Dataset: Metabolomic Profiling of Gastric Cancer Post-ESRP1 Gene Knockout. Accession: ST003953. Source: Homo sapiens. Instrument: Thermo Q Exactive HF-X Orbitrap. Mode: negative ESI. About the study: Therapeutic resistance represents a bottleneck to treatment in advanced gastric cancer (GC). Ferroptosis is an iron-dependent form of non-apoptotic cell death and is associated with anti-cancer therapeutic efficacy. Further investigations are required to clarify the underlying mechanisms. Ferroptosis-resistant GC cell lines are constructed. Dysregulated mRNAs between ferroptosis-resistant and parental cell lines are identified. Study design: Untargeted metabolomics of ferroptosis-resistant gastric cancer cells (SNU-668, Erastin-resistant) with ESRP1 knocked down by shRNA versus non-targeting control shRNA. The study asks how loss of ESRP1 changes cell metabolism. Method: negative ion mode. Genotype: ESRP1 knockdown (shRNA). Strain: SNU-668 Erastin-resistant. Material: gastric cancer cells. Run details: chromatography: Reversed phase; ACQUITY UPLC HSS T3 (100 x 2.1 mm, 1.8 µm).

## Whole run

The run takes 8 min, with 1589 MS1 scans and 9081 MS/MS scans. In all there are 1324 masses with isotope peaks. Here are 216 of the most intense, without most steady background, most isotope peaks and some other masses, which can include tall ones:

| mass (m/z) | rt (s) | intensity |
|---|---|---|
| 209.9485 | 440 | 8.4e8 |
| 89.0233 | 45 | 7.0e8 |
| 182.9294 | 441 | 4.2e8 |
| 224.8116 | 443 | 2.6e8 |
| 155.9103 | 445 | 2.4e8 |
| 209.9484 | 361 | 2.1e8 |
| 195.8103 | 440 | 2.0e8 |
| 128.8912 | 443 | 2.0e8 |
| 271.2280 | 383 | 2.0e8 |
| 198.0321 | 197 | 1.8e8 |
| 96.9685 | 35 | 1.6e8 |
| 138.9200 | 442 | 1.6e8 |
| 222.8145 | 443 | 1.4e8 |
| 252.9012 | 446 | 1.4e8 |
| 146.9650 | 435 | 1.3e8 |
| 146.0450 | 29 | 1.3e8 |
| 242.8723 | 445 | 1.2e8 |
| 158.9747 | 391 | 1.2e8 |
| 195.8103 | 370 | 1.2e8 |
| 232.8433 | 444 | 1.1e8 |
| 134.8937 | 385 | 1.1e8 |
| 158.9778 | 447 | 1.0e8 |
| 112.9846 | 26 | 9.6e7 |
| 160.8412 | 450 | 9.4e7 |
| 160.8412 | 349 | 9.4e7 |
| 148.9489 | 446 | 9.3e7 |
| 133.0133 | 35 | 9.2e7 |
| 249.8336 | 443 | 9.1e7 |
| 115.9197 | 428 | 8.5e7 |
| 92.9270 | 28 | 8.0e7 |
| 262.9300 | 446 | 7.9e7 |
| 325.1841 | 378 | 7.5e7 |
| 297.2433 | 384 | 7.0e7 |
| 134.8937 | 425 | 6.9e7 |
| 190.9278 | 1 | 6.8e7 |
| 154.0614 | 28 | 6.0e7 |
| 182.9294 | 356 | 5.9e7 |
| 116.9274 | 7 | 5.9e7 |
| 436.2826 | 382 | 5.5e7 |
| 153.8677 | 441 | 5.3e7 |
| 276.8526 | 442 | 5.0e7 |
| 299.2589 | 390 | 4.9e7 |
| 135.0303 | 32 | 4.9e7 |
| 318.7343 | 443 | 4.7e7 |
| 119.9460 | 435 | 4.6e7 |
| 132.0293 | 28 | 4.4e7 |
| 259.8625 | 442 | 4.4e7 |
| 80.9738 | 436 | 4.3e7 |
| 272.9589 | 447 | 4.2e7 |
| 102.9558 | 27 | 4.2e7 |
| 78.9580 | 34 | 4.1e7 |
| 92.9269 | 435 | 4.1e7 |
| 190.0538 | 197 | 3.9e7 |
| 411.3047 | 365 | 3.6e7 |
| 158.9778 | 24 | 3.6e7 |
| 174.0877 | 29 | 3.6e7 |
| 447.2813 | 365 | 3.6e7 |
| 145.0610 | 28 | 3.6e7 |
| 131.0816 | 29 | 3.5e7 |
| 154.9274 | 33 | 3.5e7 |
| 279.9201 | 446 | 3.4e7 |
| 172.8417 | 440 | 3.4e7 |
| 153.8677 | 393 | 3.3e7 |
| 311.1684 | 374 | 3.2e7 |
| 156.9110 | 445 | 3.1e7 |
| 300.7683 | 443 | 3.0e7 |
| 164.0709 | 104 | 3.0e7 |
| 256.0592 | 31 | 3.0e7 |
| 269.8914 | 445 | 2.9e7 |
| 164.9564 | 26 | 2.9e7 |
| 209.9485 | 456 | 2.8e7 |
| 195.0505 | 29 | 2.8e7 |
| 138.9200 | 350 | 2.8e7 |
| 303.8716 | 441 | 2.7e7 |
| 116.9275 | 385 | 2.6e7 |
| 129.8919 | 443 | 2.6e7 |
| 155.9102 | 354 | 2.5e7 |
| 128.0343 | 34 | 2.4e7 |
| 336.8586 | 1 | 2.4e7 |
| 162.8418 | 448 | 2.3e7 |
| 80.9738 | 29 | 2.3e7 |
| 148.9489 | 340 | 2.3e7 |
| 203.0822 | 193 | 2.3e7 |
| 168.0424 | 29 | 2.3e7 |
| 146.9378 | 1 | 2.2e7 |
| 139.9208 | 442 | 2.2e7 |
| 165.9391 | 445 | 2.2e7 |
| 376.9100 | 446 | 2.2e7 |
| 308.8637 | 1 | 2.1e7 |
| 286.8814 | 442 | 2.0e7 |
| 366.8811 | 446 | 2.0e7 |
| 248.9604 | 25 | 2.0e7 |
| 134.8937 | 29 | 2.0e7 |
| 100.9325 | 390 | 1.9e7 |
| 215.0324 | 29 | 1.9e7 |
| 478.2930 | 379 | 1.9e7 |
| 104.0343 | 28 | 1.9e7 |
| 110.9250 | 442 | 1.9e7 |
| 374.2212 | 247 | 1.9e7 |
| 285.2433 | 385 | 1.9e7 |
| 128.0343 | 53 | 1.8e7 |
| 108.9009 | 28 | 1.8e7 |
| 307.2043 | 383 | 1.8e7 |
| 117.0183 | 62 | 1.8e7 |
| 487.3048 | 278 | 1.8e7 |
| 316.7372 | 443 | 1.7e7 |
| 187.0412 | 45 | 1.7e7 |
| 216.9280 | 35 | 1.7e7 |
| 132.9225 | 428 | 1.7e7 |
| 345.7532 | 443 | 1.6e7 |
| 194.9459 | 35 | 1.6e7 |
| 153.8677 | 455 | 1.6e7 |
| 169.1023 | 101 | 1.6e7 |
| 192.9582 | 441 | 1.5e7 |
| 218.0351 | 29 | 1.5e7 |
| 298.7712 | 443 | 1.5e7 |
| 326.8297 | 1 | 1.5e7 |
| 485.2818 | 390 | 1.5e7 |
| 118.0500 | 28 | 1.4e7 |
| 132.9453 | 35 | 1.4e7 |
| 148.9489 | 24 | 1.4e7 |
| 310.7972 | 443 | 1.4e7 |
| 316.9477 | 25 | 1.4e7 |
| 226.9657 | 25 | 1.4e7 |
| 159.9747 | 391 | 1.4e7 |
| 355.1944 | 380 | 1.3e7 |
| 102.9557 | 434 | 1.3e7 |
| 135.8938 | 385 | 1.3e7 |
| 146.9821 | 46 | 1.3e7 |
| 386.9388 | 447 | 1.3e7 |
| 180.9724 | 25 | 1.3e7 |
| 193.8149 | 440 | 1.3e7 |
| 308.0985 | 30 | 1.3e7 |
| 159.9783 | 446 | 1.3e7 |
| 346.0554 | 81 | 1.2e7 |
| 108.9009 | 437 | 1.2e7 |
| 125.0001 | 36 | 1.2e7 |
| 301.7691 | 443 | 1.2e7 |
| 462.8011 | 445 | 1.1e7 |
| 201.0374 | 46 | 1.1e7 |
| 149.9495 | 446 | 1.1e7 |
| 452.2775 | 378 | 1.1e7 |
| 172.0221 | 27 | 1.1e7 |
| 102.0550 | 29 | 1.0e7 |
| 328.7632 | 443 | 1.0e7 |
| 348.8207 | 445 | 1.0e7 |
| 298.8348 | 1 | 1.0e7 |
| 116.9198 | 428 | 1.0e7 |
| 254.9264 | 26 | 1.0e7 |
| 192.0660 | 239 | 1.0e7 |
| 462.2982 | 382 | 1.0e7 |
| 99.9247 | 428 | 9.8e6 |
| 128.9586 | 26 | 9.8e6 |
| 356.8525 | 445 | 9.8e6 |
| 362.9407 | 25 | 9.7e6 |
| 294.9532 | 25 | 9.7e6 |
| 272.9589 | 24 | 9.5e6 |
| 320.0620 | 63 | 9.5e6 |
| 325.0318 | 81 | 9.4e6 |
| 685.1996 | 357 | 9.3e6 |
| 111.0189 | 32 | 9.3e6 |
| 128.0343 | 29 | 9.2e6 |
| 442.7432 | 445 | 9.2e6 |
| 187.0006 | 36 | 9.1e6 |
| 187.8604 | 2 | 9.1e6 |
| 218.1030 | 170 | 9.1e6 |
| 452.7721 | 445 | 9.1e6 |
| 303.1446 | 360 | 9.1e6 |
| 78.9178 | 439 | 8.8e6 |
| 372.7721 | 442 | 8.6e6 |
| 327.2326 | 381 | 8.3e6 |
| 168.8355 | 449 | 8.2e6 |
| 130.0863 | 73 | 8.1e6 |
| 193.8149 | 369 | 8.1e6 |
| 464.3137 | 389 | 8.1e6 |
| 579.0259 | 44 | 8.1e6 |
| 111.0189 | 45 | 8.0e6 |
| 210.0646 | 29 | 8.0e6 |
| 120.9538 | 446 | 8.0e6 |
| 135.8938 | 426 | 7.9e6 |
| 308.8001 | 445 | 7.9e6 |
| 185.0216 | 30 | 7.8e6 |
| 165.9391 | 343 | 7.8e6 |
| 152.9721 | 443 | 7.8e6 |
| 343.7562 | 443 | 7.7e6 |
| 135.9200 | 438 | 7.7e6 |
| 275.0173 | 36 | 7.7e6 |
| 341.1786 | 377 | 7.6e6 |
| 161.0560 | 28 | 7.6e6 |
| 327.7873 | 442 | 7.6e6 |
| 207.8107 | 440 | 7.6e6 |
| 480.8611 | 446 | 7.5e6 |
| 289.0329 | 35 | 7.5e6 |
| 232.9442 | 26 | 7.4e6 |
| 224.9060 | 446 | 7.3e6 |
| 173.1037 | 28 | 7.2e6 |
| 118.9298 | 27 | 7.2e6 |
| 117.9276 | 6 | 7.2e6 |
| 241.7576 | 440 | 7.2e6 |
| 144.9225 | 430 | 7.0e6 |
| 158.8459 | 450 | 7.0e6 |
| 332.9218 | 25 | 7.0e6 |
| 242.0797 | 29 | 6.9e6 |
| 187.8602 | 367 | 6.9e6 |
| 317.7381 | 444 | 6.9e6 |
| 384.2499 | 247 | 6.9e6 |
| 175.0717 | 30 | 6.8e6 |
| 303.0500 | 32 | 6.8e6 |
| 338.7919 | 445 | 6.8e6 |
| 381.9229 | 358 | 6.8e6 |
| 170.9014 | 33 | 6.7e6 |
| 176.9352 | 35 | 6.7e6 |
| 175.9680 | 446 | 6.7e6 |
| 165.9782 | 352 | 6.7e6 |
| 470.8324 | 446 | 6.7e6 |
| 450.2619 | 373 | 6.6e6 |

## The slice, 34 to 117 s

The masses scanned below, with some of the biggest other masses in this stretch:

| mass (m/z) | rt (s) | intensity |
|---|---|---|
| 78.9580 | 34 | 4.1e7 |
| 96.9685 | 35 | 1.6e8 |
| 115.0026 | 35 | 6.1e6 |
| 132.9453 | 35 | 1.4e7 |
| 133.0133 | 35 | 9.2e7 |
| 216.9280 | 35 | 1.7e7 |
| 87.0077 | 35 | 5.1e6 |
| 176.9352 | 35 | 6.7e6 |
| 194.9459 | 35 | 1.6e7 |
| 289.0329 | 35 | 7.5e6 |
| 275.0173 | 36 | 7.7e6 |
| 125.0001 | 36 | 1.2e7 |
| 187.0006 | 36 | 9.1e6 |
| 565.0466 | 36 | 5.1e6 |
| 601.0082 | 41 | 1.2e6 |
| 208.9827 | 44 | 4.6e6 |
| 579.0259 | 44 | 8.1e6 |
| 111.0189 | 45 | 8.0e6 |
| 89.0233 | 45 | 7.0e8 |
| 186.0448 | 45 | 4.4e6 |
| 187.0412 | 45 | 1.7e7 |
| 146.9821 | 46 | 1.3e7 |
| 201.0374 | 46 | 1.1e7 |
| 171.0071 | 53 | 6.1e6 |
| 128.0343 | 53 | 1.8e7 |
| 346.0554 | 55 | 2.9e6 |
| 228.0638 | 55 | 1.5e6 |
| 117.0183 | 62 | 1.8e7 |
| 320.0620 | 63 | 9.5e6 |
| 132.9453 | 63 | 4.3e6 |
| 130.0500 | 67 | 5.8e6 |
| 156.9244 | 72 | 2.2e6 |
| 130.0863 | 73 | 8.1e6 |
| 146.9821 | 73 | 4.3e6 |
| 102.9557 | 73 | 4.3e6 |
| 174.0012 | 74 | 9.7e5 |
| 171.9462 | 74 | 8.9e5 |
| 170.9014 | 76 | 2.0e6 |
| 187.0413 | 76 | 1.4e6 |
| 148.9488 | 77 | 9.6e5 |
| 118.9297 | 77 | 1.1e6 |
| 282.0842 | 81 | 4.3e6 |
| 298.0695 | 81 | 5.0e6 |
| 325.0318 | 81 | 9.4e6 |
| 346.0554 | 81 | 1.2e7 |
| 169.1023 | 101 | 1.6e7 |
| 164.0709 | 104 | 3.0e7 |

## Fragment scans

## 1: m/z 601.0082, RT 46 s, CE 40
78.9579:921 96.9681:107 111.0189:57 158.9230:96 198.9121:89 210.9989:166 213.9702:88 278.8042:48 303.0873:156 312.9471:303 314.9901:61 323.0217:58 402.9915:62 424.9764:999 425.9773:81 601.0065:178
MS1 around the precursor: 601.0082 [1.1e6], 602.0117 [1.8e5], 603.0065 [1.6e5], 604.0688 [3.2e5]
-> [M+Na-2H]- of C15H22N2O18P2; probably Uridine 5'-diphosphoglucuronic acid, O=C(O)C1OC(OP(=O)(O)OP(=O)(O)OCC2OC(n3ccc(=O)[nH]c3=O)C(O)C2O)C(O)C(O)C1O or a near isomer. Class: Pyrimidine nucleotides. This ion alone may not settle the call.
Peaks: m/z 78.9579 O3P-; m/z 96.9681 H2O4P-; m/z 111.0189 C4H3N2O2-; m/z 601.0065 precursor

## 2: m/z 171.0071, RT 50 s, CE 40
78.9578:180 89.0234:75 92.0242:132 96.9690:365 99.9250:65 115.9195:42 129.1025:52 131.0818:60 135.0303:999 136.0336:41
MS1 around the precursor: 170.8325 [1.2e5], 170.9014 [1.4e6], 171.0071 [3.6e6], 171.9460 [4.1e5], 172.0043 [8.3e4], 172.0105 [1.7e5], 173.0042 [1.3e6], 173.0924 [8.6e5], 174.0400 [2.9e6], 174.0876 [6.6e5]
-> Composition C5H4ClN4O-; not identified further. Class: Imidazopyrimidines. This ion alone may not settle the call.
Peaks: m/z 92.0242 C4H2N3- loss of CH2ClNO; m/z 135.0303 C5H3N4O- loss of HCl

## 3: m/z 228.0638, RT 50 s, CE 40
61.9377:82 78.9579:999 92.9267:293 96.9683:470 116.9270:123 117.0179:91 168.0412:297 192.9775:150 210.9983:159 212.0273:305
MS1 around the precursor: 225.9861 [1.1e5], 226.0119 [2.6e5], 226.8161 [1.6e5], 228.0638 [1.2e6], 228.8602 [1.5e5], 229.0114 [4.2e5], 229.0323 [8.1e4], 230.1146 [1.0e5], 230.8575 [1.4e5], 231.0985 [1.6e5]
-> Composition C6H15NO6P-; not identified further. Class: Organic phosphoric acids and derivatives.
Peaks: m/z 78.9579 O3P- loss of C6H15NO3; m/z 96.9683 H2O4P- loss of C6H13NO2; m/z 168.0412 C4H11NO4P- loss of C2H4O2

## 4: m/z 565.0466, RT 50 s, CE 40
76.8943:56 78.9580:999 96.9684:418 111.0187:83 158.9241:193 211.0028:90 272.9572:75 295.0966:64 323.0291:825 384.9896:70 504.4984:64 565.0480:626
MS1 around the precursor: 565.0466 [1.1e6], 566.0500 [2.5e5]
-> Level 2: Uridine diphosphate glucose | C15H24N2O17P2 | [M-H]- | O=c1ccn(C2OC(COP(=O)(O)OP(=O)(O)OC3OC(CO)C(O)C(O)C3O)C(O)C2O)c(=O)[nH]1 Isomers are not excluded. (Nucleosides, nucleotides, and analogues > Pyrimidine nucleotides).
Peaks: m/z 78.9580 O3P-; m/z 96.9684 H2O4P-; m/z 111.0187 C4H3N2O2-; m/z 323.0291 C7H17O10P2-; m/z 384.9896 C9H10N2O13P- loss of C6H13O4P; m/z 565.0480 precursor

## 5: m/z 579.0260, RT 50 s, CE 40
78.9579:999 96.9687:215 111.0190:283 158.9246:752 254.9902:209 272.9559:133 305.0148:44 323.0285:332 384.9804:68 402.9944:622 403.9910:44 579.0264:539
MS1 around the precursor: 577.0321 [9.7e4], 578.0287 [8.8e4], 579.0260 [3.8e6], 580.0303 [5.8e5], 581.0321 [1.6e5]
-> Comes out with scan 1, and the two masses fit one molecule, C15H22N2O18P2, as [M+Na-2H]- there and [M-H]- here. C15H22N2O18P2, seen as [M-H]-. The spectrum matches Uridine 5'-diphosphoglucuronic acid, O=C(O)C1OC(OP(=O)(O)OP(=O)(O)OCC2OC(n3ccc(O)nc3=O)C(O)C2O)C(O)C(O)C1O (MSI level 2). Regioisomers cannot be ruled out by MS2. (Nucleosides, nucleotides, and analogues / Pyrimidine nucleotides).
Peaks: m/z 78.9579 O3P-; m/z 96.9687 H2O4P-; m/z 111.0190 C4H3N2O2-; m/z 254.9902 C6H8O9P-; m/z 305.0148 C9H10N2O8P-; m/z 323.0285 C7H17O10P2-; m/z 579.0264 precursor

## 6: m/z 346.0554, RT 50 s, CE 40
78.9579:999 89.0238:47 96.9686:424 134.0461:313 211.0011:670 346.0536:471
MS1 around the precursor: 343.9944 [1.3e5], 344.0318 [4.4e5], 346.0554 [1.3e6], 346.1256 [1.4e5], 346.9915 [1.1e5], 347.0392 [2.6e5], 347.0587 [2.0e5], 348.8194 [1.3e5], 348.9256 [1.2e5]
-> Composition C10H13N5O7P-; not identified further. Class: Purine nucleotides.
Peaks: m/z 78.9579 O3P-; m/z 89.0238 C3H5O3-; m/z 96.9686 H2O4P-; m/z 134.0461 C5H4N5-; m/z 211.0011 C6H4N4O3P- loss of C4H9NO4; m/z 346.0536 precursor

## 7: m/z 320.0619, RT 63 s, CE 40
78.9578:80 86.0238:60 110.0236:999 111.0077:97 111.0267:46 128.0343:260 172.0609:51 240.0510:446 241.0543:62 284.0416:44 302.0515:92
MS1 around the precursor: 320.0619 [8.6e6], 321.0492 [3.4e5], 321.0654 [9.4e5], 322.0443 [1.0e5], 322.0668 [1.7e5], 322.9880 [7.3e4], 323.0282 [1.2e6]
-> Formula: undetermined. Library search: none.

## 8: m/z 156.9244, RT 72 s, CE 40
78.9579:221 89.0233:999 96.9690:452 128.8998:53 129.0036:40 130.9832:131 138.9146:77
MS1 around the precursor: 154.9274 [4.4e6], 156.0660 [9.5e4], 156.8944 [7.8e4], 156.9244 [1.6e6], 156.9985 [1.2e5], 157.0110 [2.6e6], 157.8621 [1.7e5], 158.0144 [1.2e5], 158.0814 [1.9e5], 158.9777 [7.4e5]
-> Likely inorganic or metal-containing ion. The spectrum may be mixed.

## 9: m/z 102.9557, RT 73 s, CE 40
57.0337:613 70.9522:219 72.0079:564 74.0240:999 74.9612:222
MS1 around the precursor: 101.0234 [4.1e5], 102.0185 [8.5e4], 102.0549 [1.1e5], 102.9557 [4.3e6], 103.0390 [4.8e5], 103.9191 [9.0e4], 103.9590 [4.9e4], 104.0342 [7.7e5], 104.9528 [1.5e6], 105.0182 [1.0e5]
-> Precursor loses CO to 74.9612. Formula: undetermined. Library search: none.

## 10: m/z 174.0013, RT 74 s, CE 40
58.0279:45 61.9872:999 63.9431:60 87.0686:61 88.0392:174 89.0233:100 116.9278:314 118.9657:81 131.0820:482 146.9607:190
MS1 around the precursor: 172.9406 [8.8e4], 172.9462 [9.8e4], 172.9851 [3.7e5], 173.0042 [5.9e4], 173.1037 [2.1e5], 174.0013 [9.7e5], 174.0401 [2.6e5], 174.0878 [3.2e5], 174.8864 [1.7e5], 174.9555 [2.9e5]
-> Formula: undetermined. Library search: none.

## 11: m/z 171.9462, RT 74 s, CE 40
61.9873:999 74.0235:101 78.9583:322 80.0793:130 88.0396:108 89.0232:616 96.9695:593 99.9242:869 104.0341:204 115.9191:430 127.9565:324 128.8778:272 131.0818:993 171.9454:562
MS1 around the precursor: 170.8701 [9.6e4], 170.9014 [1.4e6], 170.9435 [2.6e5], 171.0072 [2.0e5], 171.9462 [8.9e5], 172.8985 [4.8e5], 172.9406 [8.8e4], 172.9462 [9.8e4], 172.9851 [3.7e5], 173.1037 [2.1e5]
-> Likely inorganic or metal-containing ion.

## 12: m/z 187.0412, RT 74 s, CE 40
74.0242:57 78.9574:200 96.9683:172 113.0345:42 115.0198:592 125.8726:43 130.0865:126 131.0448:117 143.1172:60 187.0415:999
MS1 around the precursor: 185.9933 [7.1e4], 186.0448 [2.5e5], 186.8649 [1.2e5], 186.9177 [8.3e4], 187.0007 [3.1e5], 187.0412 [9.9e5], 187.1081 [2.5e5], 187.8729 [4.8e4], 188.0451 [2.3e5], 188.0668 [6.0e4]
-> Formula: undetermined. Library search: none.

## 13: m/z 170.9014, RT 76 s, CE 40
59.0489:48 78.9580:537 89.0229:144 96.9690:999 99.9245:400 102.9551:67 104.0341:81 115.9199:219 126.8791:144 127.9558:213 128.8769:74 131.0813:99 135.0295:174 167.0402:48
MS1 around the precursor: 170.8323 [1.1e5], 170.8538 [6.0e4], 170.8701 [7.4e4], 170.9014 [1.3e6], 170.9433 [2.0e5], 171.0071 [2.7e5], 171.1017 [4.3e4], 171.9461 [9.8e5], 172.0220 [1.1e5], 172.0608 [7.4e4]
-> Likely inorganic or metal-containing ion.

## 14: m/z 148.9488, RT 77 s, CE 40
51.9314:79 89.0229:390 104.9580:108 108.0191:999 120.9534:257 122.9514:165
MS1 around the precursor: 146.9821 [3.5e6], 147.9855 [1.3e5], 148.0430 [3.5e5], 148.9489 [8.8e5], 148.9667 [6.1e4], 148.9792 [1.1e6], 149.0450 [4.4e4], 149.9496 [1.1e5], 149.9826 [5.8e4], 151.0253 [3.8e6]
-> Likely inorganic or metal-containing ion. The spectrum may be mixed.

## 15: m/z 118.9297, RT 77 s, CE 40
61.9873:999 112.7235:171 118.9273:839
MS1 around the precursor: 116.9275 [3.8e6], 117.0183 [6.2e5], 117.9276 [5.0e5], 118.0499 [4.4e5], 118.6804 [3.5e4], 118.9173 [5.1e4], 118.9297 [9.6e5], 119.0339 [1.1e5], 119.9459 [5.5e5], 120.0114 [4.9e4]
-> Likely inorganic or metal-containing ion. This scan alone may not settle the call.

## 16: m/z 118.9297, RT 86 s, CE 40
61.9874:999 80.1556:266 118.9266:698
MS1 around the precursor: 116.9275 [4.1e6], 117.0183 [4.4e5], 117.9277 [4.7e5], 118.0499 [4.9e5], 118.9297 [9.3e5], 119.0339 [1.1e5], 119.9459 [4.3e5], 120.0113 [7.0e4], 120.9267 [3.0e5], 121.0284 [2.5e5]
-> Likely inorganic or metal-containing ion. This scan alone may not settle the call.

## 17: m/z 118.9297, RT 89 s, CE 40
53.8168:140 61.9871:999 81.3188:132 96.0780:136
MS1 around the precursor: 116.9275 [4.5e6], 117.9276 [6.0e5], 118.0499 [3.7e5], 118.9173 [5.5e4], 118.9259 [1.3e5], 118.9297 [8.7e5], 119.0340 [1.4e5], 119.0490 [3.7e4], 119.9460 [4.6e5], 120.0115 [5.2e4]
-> Likely inorganic or metal-containing ion. This scan alone may not settle the call.

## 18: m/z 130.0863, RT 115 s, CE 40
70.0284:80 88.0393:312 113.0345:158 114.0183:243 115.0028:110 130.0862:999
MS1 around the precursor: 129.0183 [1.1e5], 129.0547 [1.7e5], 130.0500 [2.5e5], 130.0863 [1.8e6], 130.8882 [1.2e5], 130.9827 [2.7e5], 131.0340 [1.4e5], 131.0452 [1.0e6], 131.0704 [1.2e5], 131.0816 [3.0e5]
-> Likely formula C6H13NO2 ([M-H]-, ion C6H12NO2-).

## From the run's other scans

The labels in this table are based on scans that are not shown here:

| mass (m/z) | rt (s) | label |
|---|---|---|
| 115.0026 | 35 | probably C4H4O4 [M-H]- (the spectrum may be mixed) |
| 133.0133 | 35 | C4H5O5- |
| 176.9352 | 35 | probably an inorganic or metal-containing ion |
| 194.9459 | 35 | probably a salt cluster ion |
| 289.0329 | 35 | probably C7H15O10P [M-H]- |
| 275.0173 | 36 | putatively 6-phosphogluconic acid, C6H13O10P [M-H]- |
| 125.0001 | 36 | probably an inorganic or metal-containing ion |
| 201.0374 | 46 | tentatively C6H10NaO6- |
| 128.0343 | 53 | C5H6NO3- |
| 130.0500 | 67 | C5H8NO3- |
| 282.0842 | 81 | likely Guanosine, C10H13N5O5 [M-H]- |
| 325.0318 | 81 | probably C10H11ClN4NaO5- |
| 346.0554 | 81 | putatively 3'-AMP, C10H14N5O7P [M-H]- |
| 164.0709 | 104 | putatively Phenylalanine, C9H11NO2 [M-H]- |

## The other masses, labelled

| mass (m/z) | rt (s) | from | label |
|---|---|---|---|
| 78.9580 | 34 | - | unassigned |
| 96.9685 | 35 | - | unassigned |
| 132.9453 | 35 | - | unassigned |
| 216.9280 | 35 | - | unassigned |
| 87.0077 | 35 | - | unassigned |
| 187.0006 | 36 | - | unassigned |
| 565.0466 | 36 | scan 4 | putatively Uridine diphosphate glucose or an isomer, C15H24N2O17P2 [M-H]- |
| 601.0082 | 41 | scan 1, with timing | probably [M+Na-2H]- of the molecule that gives 579.0259 (putatively Uridine 5'-diphosphoglucuronic acid or an isomer) |
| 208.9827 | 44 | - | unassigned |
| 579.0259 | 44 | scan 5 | putatively Uridine 5'-diphosphoglucuronic acid or an isomer, C15H22N2O18P2 [M-H]- |
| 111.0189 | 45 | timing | probably an in-source fragment of the molecule that gives 579.0259 (putatively Uridine 5'-diphosphoglucuronic acid or an isomer) |
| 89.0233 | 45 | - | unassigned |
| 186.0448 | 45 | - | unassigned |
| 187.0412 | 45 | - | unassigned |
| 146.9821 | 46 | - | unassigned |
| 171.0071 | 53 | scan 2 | probably C5H4ClN4O- |
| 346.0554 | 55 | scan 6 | C10H13N5O7P- |
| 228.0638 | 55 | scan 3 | C6H15NO6P- |
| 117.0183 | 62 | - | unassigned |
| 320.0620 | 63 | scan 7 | unassigned |
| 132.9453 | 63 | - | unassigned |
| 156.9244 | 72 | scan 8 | probably an inorganic or metal-containing ion |
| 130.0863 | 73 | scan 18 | probably C6H13NO2 [M-H]- |
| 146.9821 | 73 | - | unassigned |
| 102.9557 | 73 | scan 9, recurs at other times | unassigned (perhaps background, or a peak's tail) |
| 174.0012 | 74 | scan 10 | unassigned |
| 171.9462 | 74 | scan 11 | probably an inorganic or metal-containing ion |
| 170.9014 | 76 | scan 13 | probably an inorganic or metal-containing ion |
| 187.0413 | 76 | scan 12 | unassigned |
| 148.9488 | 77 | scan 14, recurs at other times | probably an inorganic or metal-containing ion (perhaps background, or a peak's tail) |
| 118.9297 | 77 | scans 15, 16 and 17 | probably an inorganic or metal-containing ion |
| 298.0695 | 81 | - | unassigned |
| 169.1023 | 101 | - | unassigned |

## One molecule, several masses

- At 44 s, 3 masses probably come from one molecule, putatively Uridine 5'-diphosphoglucuronic acid or an isomer (C15H22N2O18P2): 579.0259 [M-H]-, 601.0082 [M+Na-2H]- and 111.0189 fragment.